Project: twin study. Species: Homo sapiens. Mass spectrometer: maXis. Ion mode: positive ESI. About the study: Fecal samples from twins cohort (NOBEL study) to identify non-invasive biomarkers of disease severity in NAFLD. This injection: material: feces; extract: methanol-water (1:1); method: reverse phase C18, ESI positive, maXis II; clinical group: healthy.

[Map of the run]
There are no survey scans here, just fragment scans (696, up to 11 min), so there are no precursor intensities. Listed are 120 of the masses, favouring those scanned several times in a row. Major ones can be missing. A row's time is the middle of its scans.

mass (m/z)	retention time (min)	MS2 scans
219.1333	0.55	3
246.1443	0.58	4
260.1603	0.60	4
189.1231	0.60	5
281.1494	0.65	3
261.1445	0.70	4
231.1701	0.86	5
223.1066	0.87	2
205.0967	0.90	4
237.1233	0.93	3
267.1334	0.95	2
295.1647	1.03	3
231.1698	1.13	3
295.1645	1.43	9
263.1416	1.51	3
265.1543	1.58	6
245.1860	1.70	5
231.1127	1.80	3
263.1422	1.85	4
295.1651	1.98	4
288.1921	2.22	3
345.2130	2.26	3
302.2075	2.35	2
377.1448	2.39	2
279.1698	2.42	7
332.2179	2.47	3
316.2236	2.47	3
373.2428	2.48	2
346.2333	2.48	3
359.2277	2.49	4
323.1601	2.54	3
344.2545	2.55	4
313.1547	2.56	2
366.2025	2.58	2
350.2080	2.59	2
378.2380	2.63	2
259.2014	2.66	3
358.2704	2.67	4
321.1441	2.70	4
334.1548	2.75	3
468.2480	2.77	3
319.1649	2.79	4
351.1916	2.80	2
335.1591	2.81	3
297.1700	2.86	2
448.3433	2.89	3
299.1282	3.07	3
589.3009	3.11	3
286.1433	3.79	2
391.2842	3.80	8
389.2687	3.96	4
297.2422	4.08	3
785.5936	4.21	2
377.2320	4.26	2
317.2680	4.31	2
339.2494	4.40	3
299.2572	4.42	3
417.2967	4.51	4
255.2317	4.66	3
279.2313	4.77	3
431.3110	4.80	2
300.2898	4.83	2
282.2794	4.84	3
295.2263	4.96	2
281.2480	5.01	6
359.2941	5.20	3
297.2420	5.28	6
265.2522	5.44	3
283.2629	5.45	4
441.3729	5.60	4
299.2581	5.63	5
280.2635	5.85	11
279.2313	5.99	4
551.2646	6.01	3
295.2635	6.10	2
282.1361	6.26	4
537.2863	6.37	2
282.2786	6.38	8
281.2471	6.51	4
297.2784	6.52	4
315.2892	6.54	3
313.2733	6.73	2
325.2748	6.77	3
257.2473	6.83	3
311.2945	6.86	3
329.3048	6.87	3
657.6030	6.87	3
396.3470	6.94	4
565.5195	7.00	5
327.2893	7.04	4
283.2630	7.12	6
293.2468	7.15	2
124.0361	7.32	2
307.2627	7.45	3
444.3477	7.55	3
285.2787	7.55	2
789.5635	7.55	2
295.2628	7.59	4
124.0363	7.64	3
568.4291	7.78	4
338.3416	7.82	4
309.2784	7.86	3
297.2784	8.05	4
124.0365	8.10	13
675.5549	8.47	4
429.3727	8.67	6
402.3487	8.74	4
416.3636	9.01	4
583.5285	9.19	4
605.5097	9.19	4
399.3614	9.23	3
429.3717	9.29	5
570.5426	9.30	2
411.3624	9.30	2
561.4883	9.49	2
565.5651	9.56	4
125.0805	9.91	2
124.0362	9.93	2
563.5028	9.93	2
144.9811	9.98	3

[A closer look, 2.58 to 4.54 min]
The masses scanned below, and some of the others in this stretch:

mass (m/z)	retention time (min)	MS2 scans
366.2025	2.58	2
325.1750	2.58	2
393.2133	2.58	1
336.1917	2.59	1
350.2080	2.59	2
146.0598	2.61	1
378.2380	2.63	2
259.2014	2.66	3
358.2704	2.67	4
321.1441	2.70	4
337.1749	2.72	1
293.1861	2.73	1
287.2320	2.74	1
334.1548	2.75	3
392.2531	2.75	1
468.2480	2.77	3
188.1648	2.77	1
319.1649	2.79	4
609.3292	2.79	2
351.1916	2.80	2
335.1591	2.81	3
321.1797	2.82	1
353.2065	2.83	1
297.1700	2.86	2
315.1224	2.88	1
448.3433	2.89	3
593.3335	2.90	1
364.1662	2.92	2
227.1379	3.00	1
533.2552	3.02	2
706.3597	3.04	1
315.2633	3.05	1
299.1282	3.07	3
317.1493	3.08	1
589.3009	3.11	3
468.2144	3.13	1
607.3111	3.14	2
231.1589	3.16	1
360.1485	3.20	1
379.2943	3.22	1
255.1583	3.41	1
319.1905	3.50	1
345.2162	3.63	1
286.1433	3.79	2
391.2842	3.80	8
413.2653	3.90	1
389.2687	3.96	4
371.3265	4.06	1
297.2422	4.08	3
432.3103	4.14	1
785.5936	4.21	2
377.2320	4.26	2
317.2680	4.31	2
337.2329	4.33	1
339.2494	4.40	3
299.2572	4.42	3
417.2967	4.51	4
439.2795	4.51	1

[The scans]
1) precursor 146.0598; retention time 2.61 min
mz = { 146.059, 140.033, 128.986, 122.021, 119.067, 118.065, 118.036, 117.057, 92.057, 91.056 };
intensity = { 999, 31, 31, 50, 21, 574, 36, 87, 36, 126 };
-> Neutral losses: CO to 118.065. Ion formula C9H8NO+; adduct and structure open. This scan alone may not settle the call. (p = 0.98)

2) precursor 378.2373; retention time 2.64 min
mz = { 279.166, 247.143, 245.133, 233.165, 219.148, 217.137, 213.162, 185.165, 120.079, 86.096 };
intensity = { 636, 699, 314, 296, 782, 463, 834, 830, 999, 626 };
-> Assigned ions: 247.143 C14H19N2O2+, 245.133 C19H17+, 219.148 C13H19N2O+, 213.162 C16H21+, 185.165 C10H21N2O+, 86.096 C5H12N+. Ion formula C20H32N3O4+; adduct and structure open. (p = 1.00)

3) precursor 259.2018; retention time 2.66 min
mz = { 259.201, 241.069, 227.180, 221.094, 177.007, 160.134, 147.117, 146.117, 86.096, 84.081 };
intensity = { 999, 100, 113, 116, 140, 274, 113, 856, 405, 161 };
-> Assigned ions: 146.117 C7H16NO2+, 86.096 C5H12N+. C13H27N2O3+; most likely C13H26N2O3 as [M+H]+. No structure assigned. (p = 0.80) Class: Carboxylic acids and derivatives.

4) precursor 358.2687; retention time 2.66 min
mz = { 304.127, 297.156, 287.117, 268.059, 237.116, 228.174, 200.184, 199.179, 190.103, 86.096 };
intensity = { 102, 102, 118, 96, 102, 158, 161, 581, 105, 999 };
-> Best ion formula, uncertain: C18H36N3O4+. This scan alone may not settle the call.

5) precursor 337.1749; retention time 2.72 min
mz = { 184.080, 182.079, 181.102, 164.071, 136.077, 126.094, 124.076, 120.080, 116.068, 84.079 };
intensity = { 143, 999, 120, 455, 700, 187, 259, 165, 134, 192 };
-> Best ion formula, uncertain: C17H25N2O5+. This ion alone may not settle the call.

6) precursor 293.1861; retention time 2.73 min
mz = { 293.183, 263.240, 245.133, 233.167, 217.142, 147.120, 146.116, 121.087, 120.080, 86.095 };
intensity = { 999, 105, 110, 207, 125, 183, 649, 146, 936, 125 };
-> Fragment formulas: 146.116 C7H16NO2+, 120.080 C8H10N+. C16H25N2O3+; most likely C16H24N2O3 as [M+H]+. No structure assigned. (p = 0.77).
Possible structures for C16H24N2O3 [M+H]+ (probability): 0.39 COC(=O)C(CC(C)C)NC(=O)C(N)Cc1ccccc1 | 0.04 COC(=O)C(Cc1ccccc1)NC(=O)C(N)CC(C)C | 0.03 CCC(C)C(NC(=O)C(N)Cc1ccccc1)C(=O)OC (in silico) | 0.54 not listed

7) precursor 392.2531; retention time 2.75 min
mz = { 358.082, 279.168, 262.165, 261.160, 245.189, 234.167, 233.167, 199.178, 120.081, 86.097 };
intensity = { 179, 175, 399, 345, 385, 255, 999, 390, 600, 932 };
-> Peaks explained: 261.160 C15H21N2O2+, 245.189 C17H25O+, 120.081 C8H10N+, 86.097 C5H12N+. Best ion formula, uncertain: C21H34N3O4+.

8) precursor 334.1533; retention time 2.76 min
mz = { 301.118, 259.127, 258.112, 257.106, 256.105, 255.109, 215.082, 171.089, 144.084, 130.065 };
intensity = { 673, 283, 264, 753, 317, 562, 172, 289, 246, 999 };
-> Neutral losses: C6H6 to 256.105. Ion formula C20H20N3O2+; adduct and structure open. This scan alone may not settle the call.

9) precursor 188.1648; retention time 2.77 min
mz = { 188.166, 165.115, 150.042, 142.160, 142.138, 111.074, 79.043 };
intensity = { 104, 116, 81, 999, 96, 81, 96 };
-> Neutral losses: CH2O2 to 142.160. Ion formula C10H22NO2+; adduct and structure open. This scan alone may not settle the call.

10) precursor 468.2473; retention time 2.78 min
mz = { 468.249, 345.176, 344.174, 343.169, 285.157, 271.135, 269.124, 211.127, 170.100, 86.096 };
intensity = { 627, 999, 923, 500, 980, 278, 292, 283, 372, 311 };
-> Best ion formula, uncertain: C26H34N3O5+. May be an in-source fragment.

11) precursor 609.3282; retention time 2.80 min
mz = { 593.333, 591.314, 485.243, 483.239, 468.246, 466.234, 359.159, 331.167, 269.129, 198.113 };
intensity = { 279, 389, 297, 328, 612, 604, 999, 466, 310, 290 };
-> Best ion formula, uncertain: C33H45N4O7+. This scan alone may not settle the call. (p = 0.81)

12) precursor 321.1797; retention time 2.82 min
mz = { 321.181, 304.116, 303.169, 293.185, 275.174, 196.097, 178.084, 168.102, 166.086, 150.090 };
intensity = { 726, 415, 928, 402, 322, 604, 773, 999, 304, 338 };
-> Neutral losses: H2O to 303.169, CO to 293.185, CH2O2 to 275.174. Assigned ions: 303.169 C17H23N2O3+, 196.097 C10H14NO3+, 168.102 C9H14NO2+. C17H25N2O4+; most likely C17H24N2O4 as [M+H]+. No structure assigned. (p = 0.86)

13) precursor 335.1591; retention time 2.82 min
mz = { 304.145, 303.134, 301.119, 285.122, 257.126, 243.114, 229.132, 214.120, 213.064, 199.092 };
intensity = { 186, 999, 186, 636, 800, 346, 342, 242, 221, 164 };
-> Assigned ions: 303.134 C16H19N2O4+, 301.119 C16H17N2O4+, 285.122 C16H17N2O3+, 229.132 C14H17N2O+. C17H23N2O5+; most likely C17H22N2O5 as [M+H]+. No structure assigned. (p = 0.79)

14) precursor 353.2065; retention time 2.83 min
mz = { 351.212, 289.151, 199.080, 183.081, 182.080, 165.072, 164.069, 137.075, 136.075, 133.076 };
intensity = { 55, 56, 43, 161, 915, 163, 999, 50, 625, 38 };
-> C18H29N2O5+; most likely C18H28N2O5 as [M+H]+. No structure assigned. This scan alone may not settle the call. (p = 0.71)

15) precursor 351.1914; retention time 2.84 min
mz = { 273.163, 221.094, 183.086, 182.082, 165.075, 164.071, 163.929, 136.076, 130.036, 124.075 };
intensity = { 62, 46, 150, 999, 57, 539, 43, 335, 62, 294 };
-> C18H27N2O5+; most likely C18H26N2O5 as [M+H]+. No structure assigned. This scan alone may not settle the call. (p = 0.74)

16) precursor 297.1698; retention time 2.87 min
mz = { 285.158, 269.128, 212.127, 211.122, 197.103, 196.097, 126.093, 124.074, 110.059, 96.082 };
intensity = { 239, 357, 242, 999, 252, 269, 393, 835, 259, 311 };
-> Best ion formula, uncertain: C17H21N4O+. Some main peaks are unassigned, so the spectrum may be mixed.

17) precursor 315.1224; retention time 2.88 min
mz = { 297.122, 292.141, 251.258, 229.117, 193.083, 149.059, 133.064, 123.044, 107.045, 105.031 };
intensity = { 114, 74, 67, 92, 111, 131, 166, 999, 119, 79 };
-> Fragment formulas: 149.059 C9H9O2+, 133.064 C9H9O+, 123.044 C7H7O2+. C18H19O5+; most likely C18H18O5 as [M+H]+. No structure assigned. (p = 0.81).
Possible structures for C18H18O5 [M+H]+ (probability): 0.10 6-Hydroxyenterolactone, O=C1OCC(Cc2cccc(O)c2)C1Cc1cc(O)ccc1O | 0.04 6'-Hydroxyenterolactone, O=C1OCC(Cc2cc(O)ccc2O)C1Cc1cccc(O)c1 | 0.04 2'-Hydroxyenterolactone, O=C1OCC(Cc2cccc(O)c2O)C1Cc1cccc(O)c1 | 0.82 not listed

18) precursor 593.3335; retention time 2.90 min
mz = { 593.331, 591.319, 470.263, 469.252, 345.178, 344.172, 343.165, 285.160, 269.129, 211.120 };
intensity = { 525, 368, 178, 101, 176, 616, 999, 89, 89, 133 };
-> Peaks explained: 470.263 C26H36N3O5+, 343.165 C19H23N2O4+, 285.160 C17H21N2O2+. C33H45N4O6+; most likely C33H44N4O6 as [M+H]+. No structure assigned. (p = 0.83).
Possible structures for C33H44N4O6 [M+H]+ (probability): 0.12 CCC1=C(C)C(=O)NC1CC1=NC(=Cc2[nH]c(CC3NC(=O)C(CC)C3C)c(C)c2CCC(=O)O)C(CCC(=O)O)=C1C (in silico) | 0.04 CCC=C(C)C(Cc1[nH]c(C=C2N=C(CC3NC(=O)C(C)=C3CC)C(C)=C2CCC(=O)O)c(CCC(=O)O)c1C)NC=O | 0.84 not listed

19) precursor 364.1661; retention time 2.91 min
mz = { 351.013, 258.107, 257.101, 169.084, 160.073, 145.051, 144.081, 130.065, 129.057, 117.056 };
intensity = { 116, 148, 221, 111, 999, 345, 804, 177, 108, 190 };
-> Fragment formulas: 144.081 C10H10N+, 130.065 C9H8N+. C21H22N3O3+; most likely C21H21N3O3 as [M+H]+. No structure assigned.

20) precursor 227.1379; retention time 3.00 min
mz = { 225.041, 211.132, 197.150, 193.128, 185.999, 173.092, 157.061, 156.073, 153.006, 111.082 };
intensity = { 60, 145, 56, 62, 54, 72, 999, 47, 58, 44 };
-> C11H19N2O3+; most likely C11H18N2O3 as [M+H]+. No structure assigned. This scan alone may not settle the call. (p = 0.92).
Possible structures for C11H18N2O3 [M+H]+ (probability): 0.24 pentobarbital, CCCC(C)C1(CC)C(=O)NC(=O)NC1=O | 0.14 5-ethyl-5-pentan-3-yl-1,3-diazinane-2,4,6-trione, CCC(CC)C1(CC)C(=O)NC(=O)NC1=O | 0.05 5-ethyl-1-pentan-2-yl-1,3-diazinane-2,4,6-trione, CCCC(C)N1C(=O)NC(=O)C(CC)C1=O | 0.04 Amobarbital, CCC1(CCC(C)C)C(=O)N=C(O)NC1=O | 0.03 CCC1C(=O)NC(=O)N(C(CC)CC)C1=O (in silico) | 0.50 not listed

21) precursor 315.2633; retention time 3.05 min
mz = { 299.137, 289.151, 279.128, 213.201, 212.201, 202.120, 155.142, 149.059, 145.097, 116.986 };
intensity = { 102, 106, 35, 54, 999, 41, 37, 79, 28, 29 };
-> Tentatively carboxymethyl-[3-(decanoylamino)propyl]-dimethylazanium, CCCCCCCCCC(=O)NCCC[N+](C)(C)CC(=O)O (C17H34N2O3, [M+H]+). This scan alone may not settle the call. (p = 0.51).
Possible structures for C17H35N2O3 [M+H]+ (probability): 0.51 carboxymethyl-[3-(decanoylamino)propyl]-dimethylazanium, CCCCCCCCCC(=O)NCCC[N+](C)(C)CC(=O)O | 0.49 not listed

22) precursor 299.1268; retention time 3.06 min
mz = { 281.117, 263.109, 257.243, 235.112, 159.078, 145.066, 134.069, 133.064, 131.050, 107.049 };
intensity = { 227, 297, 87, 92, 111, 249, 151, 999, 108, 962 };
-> Neutral losses: H2O to 281.117. Tentatively Enterolactone, O=C1OCC(Cc2cccc(O)c2)C1Cc1cccc(O)c1 (C18H18O4, [M+H]+). This scan alone may not settle the call. (p = 0.52).
Possible structures for C18H18O4 [M+H]+ (probability): 0.52 Enterolactone, O=C1OCC(Cc2cccc(O)c2)C1Cc1cccc(O)c1 | 0.06 3,4-bis[(4-hydroxyphenyl)methyl]oxolan-2-one, O=C1OCC(Cc2ccc(O)cc2)C1Cc1ccc(O)cc1 | 0.03 O=C1OCC(Cc2ccccc2O)C1Cc1cccc(O)c1 (in silico) | 0.39 not listed

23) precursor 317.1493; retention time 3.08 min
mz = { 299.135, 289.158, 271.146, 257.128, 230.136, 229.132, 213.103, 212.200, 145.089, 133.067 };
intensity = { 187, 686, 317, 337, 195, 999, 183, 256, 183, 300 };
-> Neutral losses: C2H4O2 to 257.128. Assigned ions: 257.128 C15H17N2O2+, 229.132 C14H17N2O+, 213.103 C13H13N2O+. C17H21N2O4+; most likely C17H20N2O4 as [M+H]+. No structure assigned.

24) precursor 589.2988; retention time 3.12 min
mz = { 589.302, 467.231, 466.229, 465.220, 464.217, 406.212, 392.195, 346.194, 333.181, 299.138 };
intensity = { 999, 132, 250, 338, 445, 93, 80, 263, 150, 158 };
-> Fragment formulas: 464.217 C26H30N3O5+, 333.181 C18H25N2O4+, 299.138 C17H19N2O3+. C33H41N4O6+; most likely C33H40N4O6 as [M+H]+. No structure assigned. (p = 0.82).
Possible structures for C33H40N4O6 [M+H]+ (probability): 0.13 CC=C1C(=CC2=NC(=Cc3[nH]c(CC4NC(=O)C(CC)=C4C)c(C)c3CCC(=O)O)C(CCC(=O)O)=C2C)NC(=O)C1C (in silico) | 0.87 not listed

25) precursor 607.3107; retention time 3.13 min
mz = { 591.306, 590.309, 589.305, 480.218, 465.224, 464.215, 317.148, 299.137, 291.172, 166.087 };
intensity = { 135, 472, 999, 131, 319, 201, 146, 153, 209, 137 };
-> Fragment formulas: 480.218 C31H30NO4+, 464.215 C26H30N3O5+, 317.148 C17H21N2O4+, 299.137 C17H19N2O3+, 166.087 C9H12NO2+. C33H43N4O7+; most likely C33H42N4O7 as [M+H]+. No structure assigned. (p = 0.92)

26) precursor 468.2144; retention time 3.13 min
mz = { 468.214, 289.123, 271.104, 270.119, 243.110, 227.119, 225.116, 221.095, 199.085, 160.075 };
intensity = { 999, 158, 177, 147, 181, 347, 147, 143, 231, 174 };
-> Best ion formula, uncertain: C25H30N3O6+. This scan alone may not settle the call. (p = 0.71)

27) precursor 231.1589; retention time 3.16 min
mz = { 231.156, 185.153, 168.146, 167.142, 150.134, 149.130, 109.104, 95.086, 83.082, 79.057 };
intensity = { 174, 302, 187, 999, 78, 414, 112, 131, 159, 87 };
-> Neutral losses: CH2O2 to 185.153, CH2O2 + H2O to 167.142. C12H23O4+; most likely C12H22O4 as [M+H]+. No structure assigned. This scan alone may not settle the call. (p = 0.93).
Possible structures for C12H22O4 [M+H]+ (probability): 0.36 Dodecanedioic acid, O=C(O)CCCCCCCCCCC(=O)O | 0.64 not listed

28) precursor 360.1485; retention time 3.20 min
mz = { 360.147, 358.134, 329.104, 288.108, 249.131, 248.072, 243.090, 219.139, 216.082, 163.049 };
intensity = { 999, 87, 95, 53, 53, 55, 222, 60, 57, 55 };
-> Tentatively Turbomycin A, C1=Nc2ccccc2C1=C(c1c[nH]c2ccccc12)c1c[nH]c2ccccc12 (C25H17N3, [M+H]+).

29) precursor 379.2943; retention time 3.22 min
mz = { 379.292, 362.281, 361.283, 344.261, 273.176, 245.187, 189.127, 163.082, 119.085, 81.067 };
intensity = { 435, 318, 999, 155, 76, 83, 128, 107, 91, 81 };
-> Neutral losses: H2O to 361.283. Fragments: 361.283 C22H37N2O2+, 189.127 C13H17O+. Best ion formula, uncertain: C22H39N2O3+. (p = 0.80)

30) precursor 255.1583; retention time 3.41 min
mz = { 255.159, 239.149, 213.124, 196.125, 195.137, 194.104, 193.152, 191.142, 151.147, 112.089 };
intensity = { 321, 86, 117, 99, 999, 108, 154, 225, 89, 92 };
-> Neutral losses: C2H4O2 to 195.137, CH2O2 + H2O to 191.142. Peaks explained: 195.137 C12H19O2+, 191.142 C13H19O+, 151.147 C11H19+. Best ion formula, uncertain: C14H23O4+. (p = 0.53)

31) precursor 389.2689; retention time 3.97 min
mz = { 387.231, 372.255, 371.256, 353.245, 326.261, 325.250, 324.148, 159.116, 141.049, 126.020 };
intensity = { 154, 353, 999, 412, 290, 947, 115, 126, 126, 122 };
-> Fragment formulas: 371.256 C24H35O3+, 353.245 C24H33O2+, 325.250 C23H33O+, 159.116 C12H15+. Ion formula C24H37O4+; adduct and structure open. (p = 0.94).
Possible structures for C24H36O4 [M+H]+ (probability): 0.21 3,12-Diketocholanic acid, CC(CCC(=O)O)C1CCC2C3CCC4CC(=O)CCC4(C)C3CC(=O)C12C | 0.06 7,12-Dioxo-5beta-cholan-24-oic acid, CC(CCC(=O)O)C1CCC2C3C(=O)CC4CCCCC4(C)C3CC(=O)C12C | 0.03 3,7-Diketocholanic acid, CC(CCC(=O)O)C1CCC2C3C(=O)CC4CC(=O)CCC4(C)C3CCC12C | 0.70 not listed

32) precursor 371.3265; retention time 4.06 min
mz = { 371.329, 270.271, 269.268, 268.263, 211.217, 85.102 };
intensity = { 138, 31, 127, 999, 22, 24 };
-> Best ion formula, uncertain: C21H43N2O3+. This scan alone may not settle the call. (p = 0.75)

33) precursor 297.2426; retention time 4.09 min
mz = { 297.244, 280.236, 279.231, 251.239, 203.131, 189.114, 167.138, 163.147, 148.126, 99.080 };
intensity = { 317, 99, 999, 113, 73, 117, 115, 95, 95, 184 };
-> Assigned product ions: 279.231 C18H31O2+, 163.147 C12H19+, 99.080 C6H11O+. Ion formula C18H33O3+; adduct and structure open. (p = 1.00)

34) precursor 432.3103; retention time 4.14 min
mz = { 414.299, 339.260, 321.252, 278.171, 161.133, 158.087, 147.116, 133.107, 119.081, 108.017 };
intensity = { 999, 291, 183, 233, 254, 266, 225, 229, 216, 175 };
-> Neutral losses: H2O to 414.299. Assigned ions: 414.299 C26H40NO3+, 147.116 C11H15+. Ion formula C26H42NO4+; adduct and structure open.

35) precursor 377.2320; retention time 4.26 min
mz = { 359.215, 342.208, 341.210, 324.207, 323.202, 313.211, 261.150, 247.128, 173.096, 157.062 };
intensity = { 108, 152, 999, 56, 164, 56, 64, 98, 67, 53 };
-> Neutral losses: 2 H2O to 341.210. Fragments: 341.210 C22H29O3+, 173.096 C12H13O+. C22H33O5+; most likely C22H32O5 as [M+H]+. No structure assigned. (p = 0.82)

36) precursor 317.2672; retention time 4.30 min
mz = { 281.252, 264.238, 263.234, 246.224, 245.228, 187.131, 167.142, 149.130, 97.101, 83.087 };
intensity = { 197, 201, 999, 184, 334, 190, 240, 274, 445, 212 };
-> Ion formula C18H37O4+; adduct and structure open. This scan alone may not settle the call.

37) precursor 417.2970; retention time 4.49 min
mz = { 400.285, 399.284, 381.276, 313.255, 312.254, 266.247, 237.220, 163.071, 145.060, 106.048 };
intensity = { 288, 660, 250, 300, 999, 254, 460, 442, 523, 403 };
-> Assigned product ions: 399.284 C21H39N2O5+, 312.254 C18H34NO3+, 237.220 C16H29O+, 145.060 C5H9N2O3+. C21H41N2O6+; most likely C21H40N2O6 as [M+H]+. No structure assigned. (p = 0.96). Class: Carboxylic acids and derivatives.
Possible structures for C21H40N2O6 [M+H]+ (probability): 0.20 CCCCCCCCCCCCCC(O)CC(=O)NCC(=O)NC(CO)C(=O)O (in silico) | 0.04 CC(C)CCCCCCCCCCC(O)CC(=O)NCC(=O)NC(CO)C(=O)O (in silico) | 0.76 not listed

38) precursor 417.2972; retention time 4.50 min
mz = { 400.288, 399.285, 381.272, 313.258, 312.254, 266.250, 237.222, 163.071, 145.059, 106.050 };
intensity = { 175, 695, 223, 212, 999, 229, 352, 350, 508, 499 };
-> Assigned product ions: 399.285 C21H39N2O5+, 381.272 C21H37N2O4+, 312.254 C18H34NO3+, 237.222 C16H29O+, 163.071 C5H11N2O4+, 106.050 C3H8NO3+. C21H41N2O6+; most likely C21H40N2O6 as [M+H]+. No structure assigned. (p = 0.98). Class: Carboxylic acids and derivatives.
Possible structures for C21H40N2O6 [M+H]+ (probability): 0.20 CCCCCCCCCCCCCC(O)CC(=O)NCC(=O)NC(CO)C(=O)O (in silico) | 0.04 CC(C)CCCCCCCCCCC(O)CC(=O)NCC(=O)NC(CO)C(=O)O (in silico) | 0.76 not listed

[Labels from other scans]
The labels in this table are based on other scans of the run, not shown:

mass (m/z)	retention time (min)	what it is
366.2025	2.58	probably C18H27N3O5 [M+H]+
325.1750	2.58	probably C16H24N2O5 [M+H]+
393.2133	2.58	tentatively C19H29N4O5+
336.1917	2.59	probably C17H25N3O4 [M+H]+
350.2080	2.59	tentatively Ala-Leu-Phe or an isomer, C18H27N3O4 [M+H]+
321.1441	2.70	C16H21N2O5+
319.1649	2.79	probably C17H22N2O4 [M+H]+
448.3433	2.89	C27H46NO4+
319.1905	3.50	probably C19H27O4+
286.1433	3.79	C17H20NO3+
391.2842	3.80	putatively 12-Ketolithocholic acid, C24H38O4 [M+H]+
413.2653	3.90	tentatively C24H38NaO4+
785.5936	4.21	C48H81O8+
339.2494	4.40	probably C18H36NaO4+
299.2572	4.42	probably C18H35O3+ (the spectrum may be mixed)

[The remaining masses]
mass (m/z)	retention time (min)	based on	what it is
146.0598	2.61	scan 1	probably C9H8NO+
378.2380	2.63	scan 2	C20H32N3O4+
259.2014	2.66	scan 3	probably C13H26N2O3 [M+H]+
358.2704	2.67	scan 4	tentatively C18H36N3O4+
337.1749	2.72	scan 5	tentatively C17H25N2O5+
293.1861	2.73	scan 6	probably C16H24N2O3 [M+H]+
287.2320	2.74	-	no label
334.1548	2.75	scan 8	probably C20H20N3O2+
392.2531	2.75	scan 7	tentatively C21H34N3O4+
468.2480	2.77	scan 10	tentatively C26H34N3O5+
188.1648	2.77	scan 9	probably C10H22NO2+
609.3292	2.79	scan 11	tentatively C33H45N4O7+
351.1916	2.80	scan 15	probably C18H26N2O5 [M+H]+
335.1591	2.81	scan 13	probably C17H22N2O5 [M+H]+
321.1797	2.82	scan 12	probably C17H24N2O4 [M+H]+
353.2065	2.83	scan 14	probably C18H28N2O5 [M+H]+
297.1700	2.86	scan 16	tentatively C17H21N4O+ (the spectrum may be mixed)
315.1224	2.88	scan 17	probably C18H18O5 [M+H]+
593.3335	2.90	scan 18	probably C33H44N4O6 [M+H]+
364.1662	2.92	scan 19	probably C21H21N3O3 [M+H]+
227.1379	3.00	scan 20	probably C11H18N2O3 [M+H]+
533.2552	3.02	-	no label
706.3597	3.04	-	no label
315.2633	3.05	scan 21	tentatively carboxymethyl-[3-(decanoylamino)propyl]-dimethylazanium, C17H34N2O3 [M+H]+, usually a lab contaminant
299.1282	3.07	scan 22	tentatively Enterolactone, C18H18O4 [M+H]+
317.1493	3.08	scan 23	probably C17H20N2O4 [M+H]+
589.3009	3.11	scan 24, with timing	probably [M+H-H2O]+ of the molecule that gives 607.3111 (C33H42N4O7)
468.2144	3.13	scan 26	tentatively C25H30N3O6+
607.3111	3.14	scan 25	probably C33H42N4O7 [M+H]+
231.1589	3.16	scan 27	probably C12H22O4 [M+H]+
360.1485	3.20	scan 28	tentatively Turbomycin A, C25H17N3 [M+H]+
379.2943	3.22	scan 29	tentatively C22H39N2O3+
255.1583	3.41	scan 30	tentatively C14H23O4+
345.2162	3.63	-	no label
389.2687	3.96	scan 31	C24H37O4+
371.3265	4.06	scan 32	tentatively C21H43N2O3+
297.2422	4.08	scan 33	C18H33O3+
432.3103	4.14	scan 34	probably C26H42NO4+
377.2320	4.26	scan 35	probably C22H32O5 [M+H]+
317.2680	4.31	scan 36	probably C18H37O4+
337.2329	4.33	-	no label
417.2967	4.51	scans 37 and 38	probably C21H40N2O6 [M+H]+
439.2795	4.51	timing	probably [M+Na]+ of the molecule that gives 417.2967 (C21H40N2O6)

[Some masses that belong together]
- At 3.14 min, 2 masses probably come from one molecule, C33H42N4O7: 607.3111 [M+H]+ and 589.3009 [M+H-H2O]+.
- At 4.51 min, 2 masses probably come from one molecule, C21H40N2O6: 417.2967 [M+H]+ and 439.2795 [M+Na]+.